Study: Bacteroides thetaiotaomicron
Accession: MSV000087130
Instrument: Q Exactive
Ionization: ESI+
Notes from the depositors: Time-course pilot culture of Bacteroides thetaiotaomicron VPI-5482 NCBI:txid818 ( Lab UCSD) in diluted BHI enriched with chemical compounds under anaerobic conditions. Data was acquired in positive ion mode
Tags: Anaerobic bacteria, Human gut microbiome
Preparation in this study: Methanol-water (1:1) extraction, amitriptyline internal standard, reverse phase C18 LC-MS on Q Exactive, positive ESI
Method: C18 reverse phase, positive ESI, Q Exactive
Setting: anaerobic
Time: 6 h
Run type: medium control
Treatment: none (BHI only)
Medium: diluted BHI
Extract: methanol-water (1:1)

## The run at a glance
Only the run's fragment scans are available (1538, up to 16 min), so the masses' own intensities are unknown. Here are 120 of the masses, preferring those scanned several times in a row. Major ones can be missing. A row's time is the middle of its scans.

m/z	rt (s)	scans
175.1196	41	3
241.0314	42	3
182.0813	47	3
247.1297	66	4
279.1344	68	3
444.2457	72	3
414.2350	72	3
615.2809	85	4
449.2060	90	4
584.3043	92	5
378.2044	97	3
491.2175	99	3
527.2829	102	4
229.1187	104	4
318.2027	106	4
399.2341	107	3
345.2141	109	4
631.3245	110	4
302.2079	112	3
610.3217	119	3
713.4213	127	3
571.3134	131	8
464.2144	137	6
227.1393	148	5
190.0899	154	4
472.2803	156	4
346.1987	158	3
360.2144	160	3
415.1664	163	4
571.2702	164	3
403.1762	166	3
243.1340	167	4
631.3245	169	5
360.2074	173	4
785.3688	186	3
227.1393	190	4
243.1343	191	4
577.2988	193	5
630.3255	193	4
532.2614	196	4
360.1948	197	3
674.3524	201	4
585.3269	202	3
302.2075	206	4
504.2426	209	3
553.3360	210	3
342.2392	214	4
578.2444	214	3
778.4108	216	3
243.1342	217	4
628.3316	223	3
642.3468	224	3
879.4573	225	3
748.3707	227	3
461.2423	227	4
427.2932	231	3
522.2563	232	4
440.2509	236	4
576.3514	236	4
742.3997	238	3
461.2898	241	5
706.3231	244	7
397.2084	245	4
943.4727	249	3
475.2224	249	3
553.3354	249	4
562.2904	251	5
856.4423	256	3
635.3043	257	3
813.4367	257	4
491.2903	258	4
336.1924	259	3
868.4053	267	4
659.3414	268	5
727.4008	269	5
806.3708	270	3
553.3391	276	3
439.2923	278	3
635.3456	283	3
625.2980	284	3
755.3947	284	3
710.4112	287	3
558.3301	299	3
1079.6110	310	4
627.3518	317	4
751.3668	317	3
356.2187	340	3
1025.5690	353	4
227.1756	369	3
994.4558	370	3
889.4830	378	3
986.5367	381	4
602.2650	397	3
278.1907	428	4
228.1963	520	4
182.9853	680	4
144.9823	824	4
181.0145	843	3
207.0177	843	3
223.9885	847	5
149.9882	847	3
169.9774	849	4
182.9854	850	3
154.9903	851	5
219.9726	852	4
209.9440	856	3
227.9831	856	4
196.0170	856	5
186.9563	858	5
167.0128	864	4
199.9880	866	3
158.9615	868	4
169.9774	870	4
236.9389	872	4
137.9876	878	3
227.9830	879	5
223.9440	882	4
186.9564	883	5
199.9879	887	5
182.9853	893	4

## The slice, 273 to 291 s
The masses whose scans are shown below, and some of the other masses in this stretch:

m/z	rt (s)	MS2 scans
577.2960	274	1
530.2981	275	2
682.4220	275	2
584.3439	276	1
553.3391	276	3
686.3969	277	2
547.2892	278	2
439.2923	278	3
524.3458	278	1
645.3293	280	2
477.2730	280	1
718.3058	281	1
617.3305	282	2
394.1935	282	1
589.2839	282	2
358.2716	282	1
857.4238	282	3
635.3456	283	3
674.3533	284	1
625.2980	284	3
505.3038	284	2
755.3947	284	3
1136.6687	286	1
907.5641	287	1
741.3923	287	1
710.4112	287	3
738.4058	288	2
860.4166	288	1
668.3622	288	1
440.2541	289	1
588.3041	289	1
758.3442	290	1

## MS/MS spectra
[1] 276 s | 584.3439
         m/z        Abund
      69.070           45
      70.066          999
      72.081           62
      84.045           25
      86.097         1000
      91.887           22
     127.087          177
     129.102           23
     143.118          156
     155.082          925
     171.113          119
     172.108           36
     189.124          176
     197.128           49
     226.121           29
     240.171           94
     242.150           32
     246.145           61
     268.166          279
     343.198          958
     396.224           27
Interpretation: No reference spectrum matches. No confident formula. Low-mass fragments fit 155.082 C7H11N2O2+, 143.118 C7H15N2O+, 127.087 C6H11N2O+, 86.097 C5H12N+, 70.066 C4H8N+. Possible markers: 86.097 (leucine or isoleucine immonium), 70.066 (proline immonium).

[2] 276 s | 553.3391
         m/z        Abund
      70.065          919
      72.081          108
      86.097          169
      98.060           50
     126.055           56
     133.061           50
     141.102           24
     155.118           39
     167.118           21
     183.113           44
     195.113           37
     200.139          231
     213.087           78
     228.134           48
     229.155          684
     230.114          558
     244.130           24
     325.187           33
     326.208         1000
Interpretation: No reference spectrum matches. Formula candidates: C31H45N4O5+, score 0.33. Low-mass fragments fit 126.055 C6H8NO2+, 98.060 C5H8NO+, 86.097 C5H12N+, 72.081 C4H10N+, 70.065 C4H8N+. Possible markers: 86.097 (leucine or isoleucine immonium), 70.065 (proline immonium).

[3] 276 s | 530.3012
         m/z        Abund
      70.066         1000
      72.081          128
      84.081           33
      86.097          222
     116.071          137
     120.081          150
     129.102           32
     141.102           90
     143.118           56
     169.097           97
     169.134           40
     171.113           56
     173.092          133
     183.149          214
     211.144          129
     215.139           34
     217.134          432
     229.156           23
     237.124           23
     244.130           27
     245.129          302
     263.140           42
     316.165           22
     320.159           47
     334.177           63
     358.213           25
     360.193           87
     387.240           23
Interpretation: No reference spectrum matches. No confident formula. Low-mass fragments fit 173.092 C7H13N2O3+, 120.081 C8H10N+, 116.071 C5H10NO2+, 86.097 C5H12N+, 70.066 C4H8N+. Possible markers: 120.081 (phenylalanine immonium), 86.097 (leucine or isoleucine immonium), 70.066 (proline immonium).

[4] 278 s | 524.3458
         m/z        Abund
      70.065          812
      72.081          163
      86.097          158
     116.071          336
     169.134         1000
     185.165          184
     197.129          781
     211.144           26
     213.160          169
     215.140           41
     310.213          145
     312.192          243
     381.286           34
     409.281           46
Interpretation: Tentatively CC(C)CC(NC(=O)C(N)C(C)C)C(=O)N1CCCC1C(=O)NC(C(=O)N1CCCC1C(=O)O)C(C)C or a related isomer (C26H45N5O6, [M+H]+). Confidence 0.61. Class: Polypeptides.

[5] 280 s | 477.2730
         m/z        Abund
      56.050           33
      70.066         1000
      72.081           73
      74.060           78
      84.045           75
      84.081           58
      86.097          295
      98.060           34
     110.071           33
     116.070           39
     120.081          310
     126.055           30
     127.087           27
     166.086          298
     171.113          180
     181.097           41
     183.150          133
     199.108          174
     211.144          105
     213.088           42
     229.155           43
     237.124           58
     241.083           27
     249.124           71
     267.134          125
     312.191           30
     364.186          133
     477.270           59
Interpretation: C24H37N4O6+; most likely C24H36N4O6 as [M+H]+. No structure assigned. Confidence 0.88. Class: Polypeptides. A better scan would help confirm this.
Structure candidates for C24H36N4O6 [M+H]+, most likely first: CCC(C)C(N)C(=O)N1CCCC1C(=O)NC(C(=O)NC(Cc1ccccc1)C(=O)O)C(C)O (in silico) (0.17) | something else (0.83)

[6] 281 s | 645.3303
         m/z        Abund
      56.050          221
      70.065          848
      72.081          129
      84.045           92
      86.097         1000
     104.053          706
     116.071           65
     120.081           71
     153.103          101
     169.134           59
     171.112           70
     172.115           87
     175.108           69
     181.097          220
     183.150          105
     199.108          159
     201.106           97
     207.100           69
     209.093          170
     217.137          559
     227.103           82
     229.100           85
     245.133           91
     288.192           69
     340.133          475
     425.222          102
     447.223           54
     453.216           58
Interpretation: Best ion formula, uncertain: C28H49N6O9S+. Confidence 0.59.
Structure candidates for C28H48N6O9S [M+H]+, most likely first: CCC(C)C(NC(=O)C(CCSC)NC(=O)C1CCCN1C(=O)C(N)CCC(=O)O)C(=O)NCC(=O)NC(C(=O)O)C(C)C (0.19) | something else (0.81)

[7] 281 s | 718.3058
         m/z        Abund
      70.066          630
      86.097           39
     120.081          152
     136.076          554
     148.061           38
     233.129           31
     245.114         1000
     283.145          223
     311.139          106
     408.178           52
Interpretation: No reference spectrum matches. No confident formula. Low-mass fragments fit 136.076 C8H10NO+, 120.081 C8H10N+, 70.066 C4H8N+. Possible markers: 136.076 (tyrosine immonium), 120.081 (phenylalanine immonium), 70.066 (proline immonium).

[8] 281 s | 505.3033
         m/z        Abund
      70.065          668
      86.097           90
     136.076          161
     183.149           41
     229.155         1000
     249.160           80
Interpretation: Tentatively CCC(C)C(NC(=O)C1CCCN1C(=O)C(NC(=O)C(N)Cc1ccc(O)cc1)C(C)CC)C(=O)O or a related isomer (C26H40N4O6, [M+H]+). Confidence 0.53.

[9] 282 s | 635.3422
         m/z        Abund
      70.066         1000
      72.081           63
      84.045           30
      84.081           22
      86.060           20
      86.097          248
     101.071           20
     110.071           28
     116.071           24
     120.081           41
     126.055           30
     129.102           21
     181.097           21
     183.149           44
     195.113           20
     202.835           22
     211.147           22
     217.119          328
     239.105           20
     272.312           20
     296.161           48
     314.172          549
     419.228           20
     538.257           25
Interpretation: Best ion formula, uncertain: C30H47N6O9+. Confidence 0.89.

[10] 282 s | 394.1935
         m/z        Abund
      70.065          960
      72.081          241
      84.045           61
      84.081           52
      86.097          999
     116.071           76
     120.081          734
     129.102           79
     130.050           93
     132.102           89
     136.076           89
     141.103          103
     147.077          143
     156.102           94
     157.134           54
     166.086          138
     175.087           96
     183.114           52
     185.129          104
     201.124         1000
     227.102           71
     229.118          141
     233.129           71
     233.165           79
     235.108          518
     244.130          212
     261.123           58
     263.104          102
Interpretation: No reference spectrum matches. Formula candidates: C14H28N5O8+, score 0.42. Low-mass fragments fit 147.077 C5H11N2O3+, 120.081 C8H10N+, 86.097 C5H12N+, 72.081 C4H10N+, 70.065 C4H8N+. Possible markers: 120.081 (phenylalanine immonium), 86.097 (leucine or isoleucine immonium), 70.065 (proline immonium).

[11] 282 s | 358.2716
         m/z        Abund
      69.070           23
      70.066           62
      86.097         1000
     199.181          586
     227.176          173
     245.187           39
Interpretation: C18H36N3O4+; most likely C18H35N3O4 as [M+H]+. No structure assigned. Confidence 0.99.
Structure candidates for C18H35N3O4 [M+H]+, most likely first: Leu-leu-leu, CC(C)CC(N)C(=O)NC(CC(C)C)C(=O)NC(CC(C)C)C(=O)O (0.15) | Ile-Ile-Ile, CCC(C)C(N)C(=O)NC(C(=O)NC(C(=O)O)C(C)CC)C(C)CC (0.04) | something else (0.81)

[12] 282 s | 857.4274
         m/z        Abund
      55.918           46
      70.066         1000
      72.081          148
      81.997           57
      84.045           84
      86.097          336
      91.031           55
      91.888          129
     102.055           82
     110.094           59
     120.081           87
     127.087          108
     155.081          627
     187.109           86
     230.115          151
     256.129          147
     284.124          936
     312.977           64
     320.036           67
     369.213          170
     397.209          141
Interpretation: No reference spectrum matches. No confident formula. Low-mass fragments fit 155.081 C7H11N2O2+, 127.087 C6H11N2O+, 86.097 C5H12N+, 72.081 C4H10N+, 70.066 C4H8N+. Possible markers: 86.097 (leucine or isoleucine immonium), 70.066 (proline immonium).

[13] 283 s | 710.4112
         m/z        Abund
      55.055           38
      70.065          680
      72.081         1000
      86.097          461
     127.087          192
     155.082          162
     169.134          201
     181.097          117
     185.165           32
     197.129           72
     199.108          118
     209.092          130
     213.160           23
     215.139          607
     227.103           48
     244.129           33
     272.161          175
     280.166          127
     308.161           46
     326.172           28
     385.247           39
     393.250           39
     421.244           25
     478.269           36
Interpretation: Likely CC(C)CC(NC(=O)C(NC(=O)C1CCCN1C(=O)C(N)CCC(=O)O)C(C)C)C(=O)NCC(=O)N1CCCC1C(=O)NC(C(=O)O)C(C)C or a close isomer (C33H55N7O10, [M+H]+). Confidence 0.74.

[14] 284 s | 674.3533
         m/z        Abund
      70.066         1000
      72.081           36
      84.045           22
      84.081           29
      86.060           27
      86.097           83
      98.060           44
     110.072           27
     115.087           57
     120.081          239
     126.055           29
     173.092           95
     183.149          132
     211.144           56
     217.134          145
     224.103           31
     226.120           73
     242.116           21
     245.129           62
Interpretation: Tentatively CC(C)C(NC(=O)C(CO)NC(=O)C(CCC(N)=O)NC(=O)C1CCCN1C(=O)C1CCCN1C(=O)C(N)Cc1ccccc1)C(=O)O or a related isomer (C32H47N7O9, [M+H]+). Confidence 0.68. Class: Polypeptides.

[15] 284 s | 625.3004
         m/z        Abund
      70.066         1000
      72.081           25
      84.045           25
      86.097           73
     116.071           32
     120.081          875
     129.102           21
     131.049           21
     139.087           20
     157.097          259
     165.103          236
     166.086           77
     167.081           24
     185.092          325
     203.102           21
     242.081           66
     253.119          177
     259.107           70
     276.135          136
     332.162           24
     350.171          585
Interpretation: Tentatively NC(=O)CCC(NC(=O)C(N)Cc1ccccc1)C(=O)N1CCCC1C(=O)NC(CO)C(=O)NC(Cc1ccccc1)C(=O)O or a related isomer (C31H40N6O8, [M+H]+). Confidence 0.62. Class: Carboxylic acids and derivatives.

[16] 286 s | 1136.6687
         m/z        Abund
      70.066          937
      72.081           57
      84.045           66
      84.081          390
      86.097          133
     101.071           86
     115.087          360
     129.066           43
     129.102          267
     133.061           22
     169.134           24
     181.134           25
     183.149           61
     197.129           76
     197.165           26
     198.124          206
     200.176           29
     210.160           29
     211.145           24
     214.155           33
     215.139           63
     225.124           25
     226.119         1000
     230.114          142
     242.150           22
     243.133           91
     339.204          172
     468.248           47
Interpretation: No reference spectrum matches. No confident formula. Low-mass fragments fit 129.102 C6H13N2O+, 115.087 C5H11N2O+, 86.097 C5H12N+, 84.081 C5H10N+, 70.066 C4H8N+. Possible markers: 84.081 (lysine or pipecolate immonium), 70.066 (proline immonium).

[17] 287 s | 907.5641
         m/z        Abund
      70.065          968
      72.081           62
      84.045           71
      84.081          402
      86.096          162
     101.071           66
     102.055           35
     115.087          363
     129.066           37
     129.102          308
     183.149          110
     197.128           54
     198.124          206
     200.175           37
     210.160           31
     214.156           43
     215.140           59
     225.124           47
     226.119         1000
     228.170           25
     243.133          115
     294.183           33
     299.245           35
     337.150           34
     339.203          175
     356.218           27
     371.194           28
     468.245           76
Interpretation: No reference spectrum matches. No confident formula. Low-mass fragments fit 129.102 C6H13N2O+, 115.087 C5H11N2O+, 86.096 C5H12N+, 84.081 C5H10N+, 70.065 C4H8N+. Possible markers: 86.096 (leucine or isoleucine immonium), 84.081 (lysine or pipecolate immonium), 70.065 (proline immonium).

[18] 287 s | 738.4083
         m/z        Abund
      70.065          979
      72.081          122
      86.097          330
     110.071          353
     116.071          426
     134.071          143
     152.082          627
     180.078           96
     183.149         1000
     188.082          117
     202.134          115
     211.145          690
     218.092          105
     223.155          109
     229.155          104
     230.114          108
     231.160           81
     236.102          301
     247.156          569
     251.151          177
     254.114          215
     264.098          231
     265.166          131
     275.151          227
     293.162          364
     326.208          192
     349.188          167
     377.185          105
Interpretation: C34H56N7O11+; most likely C34H55N7O11 as [M+H]+. No structure assigned. Confidence 0.75.
Structure candidates for C34H55N7O11 [M+H]+, most likely first: CC(C)CC(NC(=O)C1CCCN1C(=O)C(CC(C)C)NC(=O)C(Cc1cnc[nH]1)NCC(=O)C(O)C(O)C(O)CO)C(=O)N1CCCC1C(=O)O (in silico) (0.13) | something else (0.87)

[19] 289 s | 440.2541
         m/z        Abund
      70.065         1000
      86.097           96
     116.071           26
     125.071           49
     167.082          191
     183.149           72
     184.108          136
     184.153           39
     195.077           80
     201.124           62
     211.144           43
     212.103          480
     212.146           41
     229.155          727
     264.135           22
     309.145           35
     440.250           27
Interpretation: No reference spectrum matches. No confident formula. Low-mass fragments fit 167.082 C8H11N2O2+, 86.097 C5H12N+, 70.065 C4H8N+. Possible markers: 70.065 (proline immonium).

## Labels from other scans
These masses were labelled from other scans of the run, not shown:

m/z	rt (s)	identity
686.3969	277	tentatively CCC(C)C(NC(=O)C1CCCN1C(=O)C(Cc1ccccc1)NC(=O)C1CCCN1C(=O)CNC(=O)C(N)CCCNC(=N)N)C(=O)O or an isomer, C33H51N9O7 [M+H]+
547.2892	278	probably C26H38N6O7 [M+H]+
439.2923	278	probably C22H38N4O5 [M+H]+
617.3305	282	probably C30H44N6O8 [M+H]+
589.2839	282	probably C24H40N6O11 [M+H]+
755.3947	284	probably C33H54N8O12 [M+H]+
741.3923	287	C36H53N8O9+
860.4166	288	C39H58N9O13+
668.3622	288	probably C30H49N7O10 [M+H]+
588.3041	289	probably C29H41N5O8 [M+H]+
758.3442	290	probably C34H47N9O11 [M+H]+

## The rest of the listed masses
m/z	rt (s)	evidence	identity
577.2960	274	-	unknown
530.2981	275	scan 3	unknown
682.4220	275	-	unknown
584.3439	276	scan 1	unknown
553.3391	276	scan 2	unknown
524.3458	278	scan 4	tentatively CC(C)CC(NC(=O)C(N)C(C)C)C(=O)N1CCCC1C(=O)NC(C(=O)N1CCCC1C(=O)O)C(C)C or an isomer, C26H45N5O6 [M+H]+
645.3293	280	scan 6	tentatively C28H49N6O9S+
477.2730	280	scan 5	probably C24H36N4O6 [M+H]+
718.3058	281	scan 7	unknown
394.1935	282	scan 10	unknown
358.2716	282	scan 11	probably C18H35N3O4 [M+H]+
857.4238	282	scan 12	unknown
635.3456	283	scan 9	tentatively C30H47N6O9+
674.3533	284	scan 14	tentatively CC(C)C(NC(=O)C(CO)NC(=O)C(CCC(N)=O)NC(=O)C1CCCN1C(=O)C1CCCN1C(=O)C(N)Cc1ccccc1)C(=O)O or an isomer, C32H47N7O9 [M+H]+
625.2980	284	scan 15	tentatively NC(=O)CCC(NC(=O)C(N)Cc1ccccc1)C(=O)N1CCCC1C(=O)NC(CO)C(=O)NC(Cc1ccccc1)C(=O)O or an isomer, C31H40N6O8 [M+H]+
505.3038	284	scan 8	tentatively CCC(C)C(NC(=O)C1CCCN1C(=O)C(NC(=O)C(N)Cc1ccc(O)cc1)C(C)CC)C(=O)O or an isomer, C26H40N4O6 [M+H]+
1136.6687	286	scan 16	unknown
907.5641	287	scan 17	unknown
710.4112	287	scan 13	likely CC(C)CC(NC(=O)C(NC(=O)C1CCCN1C(=O)C(N)CCC(=O)O)C(C)C)C(=O)NCC(=O)N1CCCC1C(=O)NC(C(=O)O)C(C)C or an isomer, C33H55N7O10 [M+H]+
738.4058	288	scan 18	probably C34H55N7O11 [M+H]+
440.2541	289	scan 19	unknown